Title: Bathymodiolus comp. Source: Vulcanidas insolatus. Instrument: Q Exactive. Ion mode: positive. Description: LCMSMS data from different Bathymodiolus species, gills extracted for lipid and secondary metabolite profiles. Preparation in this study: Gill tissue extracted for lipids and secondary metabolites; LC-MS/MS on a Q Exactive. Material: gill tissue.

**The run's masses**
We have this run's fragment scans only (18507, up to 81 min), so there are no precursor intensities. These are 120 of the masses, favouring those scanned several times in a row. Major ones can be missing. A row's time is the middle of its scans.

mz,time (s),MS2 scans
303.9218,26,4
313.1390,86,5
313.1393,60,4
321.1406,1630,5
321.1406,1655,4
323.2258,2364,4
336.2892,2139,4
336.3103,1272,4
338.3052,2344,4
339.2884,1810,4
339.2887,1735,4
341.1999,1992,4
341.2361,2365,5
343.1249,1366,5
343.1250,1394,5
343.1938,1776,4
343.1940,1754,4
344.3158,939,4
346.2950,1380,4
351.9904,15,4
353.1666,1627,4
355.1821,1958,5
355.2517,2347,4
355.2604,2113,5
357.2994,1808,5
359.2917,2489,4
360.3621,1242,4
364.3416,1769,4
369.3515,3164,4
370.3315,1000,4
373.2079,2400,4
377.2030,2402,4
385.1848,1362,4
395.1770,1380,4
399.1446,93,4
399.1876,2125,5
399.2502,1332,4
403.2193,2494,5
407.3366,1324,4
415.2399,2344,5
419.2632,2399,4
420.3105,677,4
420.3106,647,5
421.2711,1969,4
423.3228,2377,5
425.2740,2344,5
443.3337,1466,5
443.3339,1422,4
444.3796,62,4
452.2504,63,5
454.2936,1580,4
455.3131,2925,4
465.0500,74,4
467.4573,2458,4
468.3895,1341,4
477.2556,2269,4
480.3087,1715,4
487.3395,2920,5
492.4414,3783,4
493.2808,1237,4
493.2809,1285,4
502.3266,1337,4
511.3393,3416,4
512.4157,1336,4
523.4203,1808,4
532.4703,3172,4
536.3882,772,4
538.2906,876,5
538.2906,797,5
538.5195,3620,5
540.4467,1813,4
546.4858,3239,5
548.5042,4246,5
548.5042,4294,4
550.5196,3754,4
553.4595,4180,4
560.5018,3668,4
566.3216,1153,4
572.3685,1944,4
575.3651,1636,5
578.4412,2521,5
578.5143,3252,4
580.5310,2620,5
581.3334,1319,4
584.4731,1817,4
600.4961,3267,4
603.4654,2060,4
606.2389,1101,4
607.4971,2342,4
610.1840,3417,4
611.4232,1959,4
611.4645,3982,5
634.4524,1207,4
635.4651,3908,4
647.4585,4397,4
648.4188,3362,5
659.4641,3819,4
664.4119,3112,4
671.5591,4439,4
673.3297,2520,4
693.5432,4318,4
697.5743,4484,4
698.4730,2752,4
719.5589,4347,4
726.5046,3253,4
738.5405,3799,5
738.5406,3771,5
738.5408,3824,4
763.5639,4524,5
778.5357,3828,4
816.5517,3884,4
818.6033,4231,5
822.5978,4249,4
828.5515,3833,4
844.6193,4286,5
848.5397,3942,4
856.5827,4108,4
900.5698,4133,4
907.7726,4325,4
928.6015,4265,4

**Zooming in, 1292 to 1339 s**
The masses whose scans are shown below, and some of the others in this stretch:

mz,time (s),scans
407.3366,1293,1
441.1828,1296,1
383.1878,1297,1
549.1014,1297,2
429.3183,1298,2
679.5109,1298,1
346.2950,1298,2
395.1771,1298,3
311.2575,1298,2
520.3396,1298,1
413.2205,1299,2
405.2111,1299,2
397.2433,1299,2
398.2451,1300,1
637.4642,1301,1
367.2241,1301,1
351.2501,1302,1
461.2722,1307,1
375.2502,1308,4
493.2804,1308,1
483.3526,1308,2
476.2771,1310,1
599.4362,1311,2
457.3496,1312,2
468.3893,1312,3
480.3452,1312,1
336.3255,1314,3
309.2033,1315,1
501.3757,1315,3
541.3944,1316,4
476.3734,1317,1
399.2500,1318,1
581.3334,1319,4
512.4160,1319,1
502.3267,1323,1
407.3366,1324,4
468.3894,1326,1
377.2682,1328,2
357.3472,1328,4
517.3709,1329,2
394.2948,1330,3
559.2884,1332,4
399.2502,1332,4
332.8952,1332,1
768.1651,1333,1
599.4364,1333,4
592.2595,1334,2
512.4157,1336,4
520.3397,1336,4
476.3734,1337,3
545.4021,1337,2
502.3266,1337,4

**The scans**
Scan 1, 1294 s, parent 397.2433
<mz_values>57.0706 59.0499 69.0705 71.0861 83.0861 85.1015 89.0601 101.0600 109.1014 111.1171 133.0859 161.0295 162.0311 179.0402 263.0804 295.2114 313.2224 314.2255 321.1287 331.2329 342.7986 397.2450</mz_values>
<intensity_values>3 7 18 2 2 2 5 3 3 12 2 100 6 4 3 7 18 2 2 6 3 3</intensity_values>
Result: By mass alone: 111.1171 C8H15+, 89.0601 C4H9O2+, 69.0705 C5H9+.

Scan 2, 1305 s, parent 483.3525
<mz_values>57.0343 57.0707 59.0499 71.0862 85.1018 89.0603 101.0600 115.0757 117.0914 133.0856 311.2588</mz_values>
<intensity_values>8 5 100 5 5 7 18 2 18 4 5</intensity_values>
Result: [M+H]+ of C24H50O9; best candidate, uncertain: PPG (8), CC(O)COC(C)COC(C)COC(C)COC(C)COC(C)COC(C)COC(C)CO. Confidence 0.57. Class: Organooxygen compounds.
Peaks: m/z 117.0914 C6H13O2+ | m/z 101.0600 C5H9O2+ | m/z 89.0603 C4H9O2+ | m/z 85.1018 C6H13+ | m/z 71.0862 C5H11+ | m/z 59.0499 C3H7O+ | m/z 57.0707 C4H9+ | m/z 57.0343 C3H5O+
Structure candidates for C24H50O9 [M+H]+, most likely first: PPG (8), CC(O)COC(C)COC(C)COC(C)COC(C)COC(C)COC(C)COC(C)CO 0.57 | none of these 0.43

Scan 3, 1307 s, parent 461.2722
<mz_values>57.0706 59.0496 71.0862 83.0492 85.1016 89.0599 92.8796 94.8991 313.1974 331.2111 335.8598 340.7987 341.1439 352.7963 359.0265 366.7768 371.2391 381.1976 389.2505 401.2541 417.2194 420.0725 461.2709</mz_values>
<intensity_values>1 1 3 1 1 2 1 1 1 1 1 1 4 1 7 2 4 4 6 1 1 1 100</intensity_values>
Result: Ion formula probably C21H42NaO9+. The call may need more than this one scan.

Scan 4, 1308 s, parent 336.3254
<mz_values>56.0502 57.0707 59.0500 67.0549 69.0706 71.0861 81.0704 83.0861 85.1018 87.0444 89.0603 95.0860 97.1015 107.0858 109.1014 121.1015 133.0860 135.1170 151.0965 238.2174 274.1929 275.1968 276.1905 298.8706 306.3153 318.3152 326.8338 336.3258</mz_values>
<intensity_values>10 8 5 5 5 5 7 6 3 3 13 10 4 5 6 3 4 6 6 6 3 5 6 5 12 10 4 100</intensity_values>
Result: Ion formula probably C22H42NO+. Confidence 0.81.
Peaks: m/z 336.3258 C22H42NO+ (precursor) | m/z 238.2174 C15H28NO+ loss of C7H14 | m/z 135.1170 C10H15+ | m/z 121.1015 C9H13+ | m/z 109.1014 C8H13+ | m/z 107.0858 C8H11+ | m/z 97.1015 C7H13+ | m/z 95.0860 C7H11+ | m/z 85.1018 C6H13+ | m/z 83.0861 C6H11+ | m/z 81.0704 C6H9+ | m/z 71.0861 C5H11+ | m/z 69.0706 C5H9+ | m/z 67.0549 C5H7+ | m/z 59.0500 C3H7O+ | m/z 57.0707 C4H9+ | m/z 56.0502 C3H6N+

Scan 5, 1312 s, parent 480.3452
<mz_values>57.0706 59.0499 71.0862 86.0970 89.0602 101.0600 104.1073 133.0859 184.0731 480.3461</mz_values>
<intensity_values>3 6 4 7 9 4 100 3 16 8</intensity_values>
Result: C24H51NO6P+; most likely C24H50NO6P as [M+H]+. No structure assigned. Confidence 0.95.
Peaks: m/z 480.3461 C24H51NO6P+ (precursor) | m/z 184.0731 C5H15NO4P+ | m/z 104.1073 C5H14NO+ | m/z 101.0600 C5H9O2+ | m/z 86.0970 C5H12N+ | m/z 71.0862 C5H11+ | m/z 59.0499 C3H7O+

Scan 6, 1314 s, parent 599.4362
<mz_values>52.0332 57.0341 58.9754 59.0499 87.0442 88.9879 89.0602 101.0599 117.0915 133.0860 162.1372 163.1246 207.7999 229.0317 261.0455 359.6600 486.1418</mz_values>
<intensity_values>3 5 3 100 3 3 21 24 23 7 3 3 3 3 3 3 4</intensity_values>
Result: [M+H]+ of C30H62O11; a weak lead is CC(O)COC(C)COC(C)COC(C)COC(C)COCC(C)OCC(C)OCC(C)OCC(C)OCC(C)O or something close to it. Confidence 0.52.
Peaks: m/z 133.0860 C6H13O3+ | m/z 117.0915 C6H13O2+ | m/z 101.0599 C5H9O2+ | m/z 89.0602 C4H9O2+ | m/z 59.0499 C3H7O+ | m/z 57.0341 C3H5O+

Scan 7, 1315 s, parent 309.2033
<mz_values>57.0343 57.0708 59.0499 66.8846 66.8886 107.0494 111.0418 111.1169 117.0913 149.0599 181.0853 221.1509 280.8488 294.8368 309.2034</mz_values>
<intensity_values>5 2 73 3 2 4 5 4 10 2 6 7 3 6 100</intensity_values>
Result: [M+Na]+ of C16H30O4; best candidate, uncertain: 2,2,4-Trimethyl-1,3-pentadienol diisobutyrate, CC(C)C(=O)OCC(C)(C)C(OC(=O)C(C)C)C(C)C. Confidence 0.52.
Peaks: m/z 309.2034 C16H30NaO4+ (precursor) | m/z 117.0913 C6H13O2+ loss of C10H17NaO2 | m/z 111.1169 C8H15+ loss of C8H15NaO4 | m/z 111.0418 C4H8NaO2+ loss of C12H22O2 | m/z 107.0494 C7H7O+ | m/z 59.0499 C3H7O+ | m/z 57.0343 C3H5O+
Structure candidates for C16H30O4 [M+Na]+, most likely first: 2,2,4-Trimethyl-1,3-pentadienol diisobutyrate, CC(C)C(=O)OCC(C)(C)C(OC(=O)C(C)C)C(C)C 0.52 | none of these 0.48

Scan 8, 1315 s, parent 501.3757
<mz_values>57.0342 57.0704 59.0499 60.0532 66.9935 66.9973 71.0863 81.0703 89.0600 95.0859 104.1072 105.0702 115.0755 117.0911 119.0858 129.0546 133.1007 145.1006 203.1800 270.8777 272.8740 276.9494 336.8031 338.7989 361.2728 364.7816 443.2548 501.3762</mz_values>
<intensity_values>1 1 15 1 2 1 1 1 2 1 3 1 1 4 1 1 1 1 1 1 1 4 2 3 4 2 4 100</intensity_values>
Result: Ion formula probably C26H54NaO7+.

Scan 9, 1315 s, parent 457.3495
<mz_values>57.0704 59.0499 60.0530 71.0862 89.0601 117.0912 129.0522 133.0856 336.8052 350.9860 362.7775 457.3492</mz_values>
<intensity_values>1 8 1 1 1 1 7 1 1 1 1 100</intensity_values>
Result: By mass alone: 117.0912 C6H13O2+, 89.0601 C4H9O2+, 71.0862 C5H11+, 57.0704 C4H9+.

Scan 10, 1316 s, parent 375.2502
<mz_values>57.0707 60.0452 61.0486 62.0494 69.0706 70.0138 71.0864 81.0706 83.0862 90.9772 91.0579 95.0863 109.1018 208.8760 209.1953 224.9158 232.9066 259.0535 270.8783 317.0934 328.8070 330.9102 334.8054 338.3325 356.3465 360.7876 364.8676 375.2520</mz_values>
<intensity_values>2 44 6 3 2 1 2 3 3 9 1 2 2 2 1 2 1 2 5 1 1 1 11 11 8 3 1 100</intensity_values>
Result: Ion formula probably C21H36NaO4+. Another ion of the same compound would help confirm this.

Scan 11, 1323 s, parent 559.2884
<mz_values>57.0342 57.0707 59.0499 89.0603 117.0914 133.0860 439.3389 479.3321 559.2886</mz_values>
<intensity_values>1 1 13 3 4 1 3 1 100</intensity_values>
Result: By mass alone: 133.0860 C6H13O3+, 117.0914 C6H13O2+, 89.0603 C4H9O2+.

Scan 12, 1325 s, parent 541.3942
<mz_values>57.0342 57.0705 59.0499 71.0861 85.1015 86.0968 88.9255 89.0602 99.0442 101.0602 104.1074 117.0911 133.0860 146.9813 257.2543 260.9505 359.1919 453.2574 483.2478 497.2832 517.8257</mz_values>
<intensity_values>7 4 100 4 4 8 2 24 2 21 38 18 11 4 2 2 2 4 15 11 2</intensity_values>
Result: [M+H]+ of C27H56O10; probably PPG (9), CC(O)COC(C)COC(C)COC(C)COC(C)COC(C)COC(C)COC(C)COC(C)CO or a near isomer. Confidence 0.74. Class: Organooxygen compounds.
Peaks: m/z 133.0860 C6H13O3+ | m/z 117.0911 C6H13O2+ | m/z 101.0602 C5H9O2+ | m/z 89.0602 C4H9O2+ | m/z 71.0861 C5H11+ | m/z 59.0499 C3H7O+ | m/z 57.0342 C3H5O+
Structure candidates for C27H56O10 [M+H]+, most likely first: PPG (9), CC(O)COC(C)COC(C)COC(C)COC(C)COC(C)COC(C)COC(C)COC(C)CO 0.35 | none of these 0.65

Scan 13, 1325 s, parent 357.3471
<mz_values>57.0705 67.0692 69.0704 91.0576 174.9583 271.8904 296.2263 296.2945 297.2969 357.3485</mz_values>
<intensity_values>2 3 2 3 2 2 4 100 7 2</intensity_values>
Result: Ion formula probably C21H45N2O2+.

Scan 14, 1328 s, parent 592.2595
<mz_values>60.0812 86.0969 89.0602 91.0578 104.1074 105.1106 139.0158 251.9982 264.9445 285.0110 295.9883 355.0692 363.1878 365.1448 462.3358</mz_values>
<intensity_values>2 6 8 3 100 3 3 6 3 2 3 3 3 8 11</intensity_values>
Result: By mass alone: 104.1074 C5H14NO+, 89.0602 C4H9O2+, 86.0969 C5H12N+.

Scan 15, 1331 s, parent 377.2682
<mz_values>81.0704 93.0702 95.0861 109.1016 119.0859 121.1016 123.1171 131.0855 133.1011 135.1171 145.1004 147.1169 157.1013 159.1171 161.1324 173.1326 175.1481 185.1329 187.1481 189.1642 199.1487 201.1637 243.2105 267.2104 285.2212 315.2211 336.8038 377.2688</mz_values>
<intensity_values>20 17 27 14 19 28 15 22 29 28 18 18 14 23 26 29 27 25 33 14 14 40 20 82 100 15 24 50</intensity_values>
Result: Probably MG 20:5, C23H36O4, as [M+H]+. Confidence 0.80.
Peaks: m/z 377.2688 C23H37O4+ (precursor) | m/z 285.2212 C20H29O+ loss of C3H8O3 | m/z 243.2105 C18H27+ loss of C5H10O4 | m/z 201.1637 C15H21+ loss of C8H16O4 | m/z 199.1487 C15H19+ loss of C8H18O4 | m/z 189.1642 C14H21+ loss of C9H16O4 | m/z 187.1481 C14H19+ loss of C9H18O4 | m/z 185.1329 C14H17+ loss of C9H20O4 | m/z 175.1481 C13H19+ | m/z 173.1326 C13H17+ | m/z 161.1324 C12H17+ | m/z 159.1171 C12H15+ | m/z 157.1013 C12H13+ | m/z 147.1169 C11H15+ | m/z 135.1171 C10H15+ | m/z 133.1011 C10H13+ | m/z 131.0855 C10H11+ | m/z 123.1171 C9H15+ | m/z 121.1016 C9H13+ | m/z 119.0859 C9H11+ | m/z 109.1016 C8H13+ | m/z 95.0861 C7H11+ | m/z 93.0702 C7H9+ | m/z 81.0704 C6H9+

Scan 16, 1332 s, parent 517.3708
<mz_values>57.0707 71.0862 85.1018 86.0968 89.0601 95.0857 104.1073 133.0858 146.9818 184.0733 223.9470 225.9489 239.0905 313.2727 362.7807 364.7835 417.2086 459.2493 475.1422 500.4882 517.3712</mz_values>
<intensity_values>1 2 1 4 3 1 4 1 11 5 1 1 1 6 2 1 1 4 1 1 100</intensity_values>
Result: By mass alone: 104.1073 C5H14NO+, 95.0857 C7H11+, 89.0601 C4H9O2+, 86.0968 C5H12N+, 71.0862 C5H11+.

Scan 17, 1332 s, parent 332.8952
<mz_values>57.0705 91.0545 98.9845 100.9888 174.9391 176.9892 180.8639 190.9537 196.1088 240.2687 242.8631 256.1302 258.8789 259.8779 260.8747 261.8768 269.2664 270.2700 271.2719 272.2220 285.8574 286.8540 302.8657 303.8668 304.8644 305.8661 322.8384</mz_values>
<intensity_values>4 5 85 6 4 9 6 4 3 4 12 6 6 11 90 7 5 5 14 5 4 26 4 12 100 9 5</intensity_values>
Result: Likely inorganic or metal-containing ion. Confidence 0.80.

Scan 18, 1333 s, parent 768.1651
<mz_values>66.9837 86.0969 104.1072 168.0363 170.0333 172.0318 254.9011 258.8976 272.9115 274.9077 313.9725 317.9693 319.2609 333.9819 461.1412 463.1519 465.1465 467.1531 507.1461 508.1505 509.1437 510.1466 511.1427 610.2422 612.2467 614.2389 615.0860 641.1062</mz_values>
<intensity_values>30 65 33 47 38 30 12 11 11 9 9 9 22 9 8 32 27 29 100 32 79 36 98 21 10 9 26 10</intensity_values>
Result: By mass alone: 104.1072 C5H14NO+, 86.0969 C5H12N+.

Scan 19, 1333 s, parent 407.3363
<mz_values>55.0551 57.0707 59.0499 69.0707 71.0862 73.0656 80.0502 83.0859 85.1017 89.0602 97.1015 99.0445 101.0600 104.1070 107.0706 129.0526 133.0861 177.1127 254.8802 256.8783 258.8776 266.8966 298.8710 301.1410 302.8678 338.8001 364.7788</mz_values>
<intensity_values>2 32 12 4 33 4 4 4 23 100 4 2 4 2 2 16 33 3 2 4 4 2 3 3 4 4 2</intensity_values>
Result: C22H47O6+; most likely C22H46O6 as [M+H]+. No structure assigned. Confidence 0.98. Class: Organooxygen compounds.
Peaks: m/z 85.1017 C6H13+ | m/z 73.0656 C4H9O+ | m/z 71.0862 C5H11+ | m/z 59.0499 C3H7O+ | m/z 57.0707 C4H9+

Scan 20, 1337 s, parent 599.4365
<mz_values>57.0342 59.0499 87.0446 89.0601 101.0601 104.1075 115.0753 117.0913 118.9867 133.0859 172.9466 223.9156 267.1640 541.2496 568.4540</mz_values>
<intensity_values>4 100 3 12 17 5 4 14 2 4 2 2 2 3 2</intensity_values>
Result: [M+H]+ of C30H62O11; a weak lead is CC(O)COC(C)COC(C)COC(C)COC(C)COCC(C)OCC(C)OCC(C)OCC(C)OCC(C)O or something close to it. Confidence 0.52.
Peaks: m/z 133.0859 C6H13O3+ | m/z 117.0913 C6H13O2+ | m/z 101.0601 C5H9O2+ | m/z 89.0601 C4H9O2+ | m/z 59.0499 C3H7O+

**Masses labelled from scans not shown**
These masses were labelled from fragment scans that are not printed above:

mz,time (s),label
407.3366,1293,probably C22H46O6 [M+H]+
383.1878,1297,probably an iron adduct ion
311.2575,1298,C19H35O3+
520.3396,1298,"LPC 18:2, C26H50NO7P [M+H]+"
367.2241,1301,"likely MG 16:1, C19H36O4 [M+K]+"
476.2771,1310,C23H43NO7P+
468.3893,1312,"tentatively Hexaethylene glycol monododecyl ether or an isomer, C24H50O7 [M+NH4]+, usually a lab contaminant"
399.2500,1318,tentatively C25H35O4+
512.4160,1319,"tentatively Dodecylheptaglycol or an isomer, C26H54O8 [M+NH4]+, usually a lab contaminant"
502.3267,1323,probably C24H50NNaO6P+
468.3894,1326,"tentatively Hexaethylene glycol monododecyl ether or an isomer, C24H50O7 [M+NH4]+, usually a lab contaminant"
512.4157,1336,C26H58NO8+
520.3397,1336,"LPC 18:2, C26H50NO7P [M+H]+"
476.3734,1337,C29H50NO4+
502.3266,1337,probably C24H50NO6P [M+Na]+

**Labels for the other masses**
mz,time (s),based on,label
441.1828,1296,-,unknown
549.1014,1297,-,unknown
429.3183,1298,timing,probably [M+Na]+ of the molecule that gives 407.3366 (C22H46O6)
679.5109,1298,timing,probably [2M+Na]+ of the molecule that gives 367.2241 (likely MG 16:1)
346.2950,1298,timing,probably [M+NH4]+ of the molecule that gives 367.2241 (likely MG 16:1)
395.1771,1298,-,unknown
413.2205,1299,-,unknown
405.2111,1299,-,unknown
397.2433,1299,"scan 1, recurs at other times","unknown (perhaps background, or a peak's tail)"
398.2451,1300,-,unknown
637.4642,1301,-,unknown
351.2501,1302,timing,probably [M+Na]+ of the molecule that gives 367.2241 (likely MG 16:1)
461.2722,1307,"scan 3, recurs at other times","tentatively C21H42NaO9+ (perhaps background, or a peak's tail)"
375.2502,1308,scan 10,tentatively C21H36NaO4+
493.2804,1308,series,"likely an ethoxylated polymer, in a series with steps of C2H4O"
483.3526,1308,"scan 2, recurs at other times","tentatively PPG (8), C24H50O9 [M+H]+, usually a lab contaminant (perhaps background, or a peak's tail)"
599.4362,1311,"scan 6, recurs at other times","tentatively CC(O)COC(C)COC(C)COC(C)COC(C)COCC(C)OCC(C)OCC(C)OCC(C)OCC(C)O or an isomer, C30H62O11 [M+H]+, usually a lab contaminant (perhaps background, or a peak's tail)"
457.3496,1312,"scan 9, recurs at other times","unknown (perhaps background, or a peak's tail)"
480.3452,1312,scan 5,probably C24H50NO6P [M+H]+
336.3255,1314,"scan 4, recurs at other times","tentatively C22H42NO+ (perhaps background, or a peak's tail)"
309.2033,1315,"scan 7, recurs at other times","tentatively 2,2,4-Trimethyl-1,3-pentadienol diisobutyrate, C16H30O4 [M+Na]+, usually a lab contaminant (perhaps background, or a peak's tail)"
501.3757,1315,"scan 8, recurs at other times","tentatively C26H54NaO7+ (perhaps background, or a peak's tail)"
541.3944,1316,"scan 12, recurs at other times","likely PPG (9) or an isomer, C27H56O10 [M+H]+, usually a lab contaminant (perhaps background, or a peak's tail)"
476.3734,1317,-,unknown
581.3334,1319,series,"likely an ethoxylated polymer, in a series with steps of C2H4O"
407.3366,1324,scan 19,probably C22H46O6 [M+H]+
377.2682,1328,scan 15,"likely MG 20:5, C23H36O4 [M+H]+"
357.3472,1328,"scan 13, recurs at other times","tentatively C21H45N2O2+ (perhaps background, or a peak's tail)"
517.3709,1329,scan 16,unknown
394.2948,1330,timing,probably [M+NH4]+ of the molecule that gives 377.2682 (likely MG 20:5)
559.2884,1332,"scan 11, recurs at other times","unknown (perhaps background, or a peak's tail)"
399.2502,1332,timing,probably [M+Na]+ of the molecule that gives 377.2682 (likely MG 20:5)
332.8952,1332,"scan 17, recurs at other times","probably an inorganic or metal-containing ion (perhaps background, or a peak's tail)"
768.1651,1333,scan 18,unknown
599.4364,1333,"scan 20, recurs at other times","tentatively CC(O)COC(C)COC(C)COC(C)COC(C)COCC(C)OCC(C)OCC(C)OCC(C)OCC(C)O or an isomer, C30H62O11 [M+H]+, usually a lab contaminant (perhaps background, or a peak's tail)"
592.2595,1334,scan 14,unknown
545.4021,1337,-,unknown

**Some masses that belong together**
- At 1293 s, 2 masses probably come from one molecule, C22H46O6: 407.3366 [M+H]+ and 429.3183 [M+Na]+.
- At 1301 s, 4 masses probably come from one molecule, likely MG 16:1 (C19H36O4): 367.2241 [M+K]+, 351.2501 [M+Na]+, 346.2950 [M+NH4]+ and 679.5109 [2M+Na]+.
- At 1328 s, 3 masses probably come from one molecule, likely MG 20:5 (C23H36O4): 377.2682 [M+H]+, 399.2502 [M+Na]+ and 394.2948 [M+NH4]+.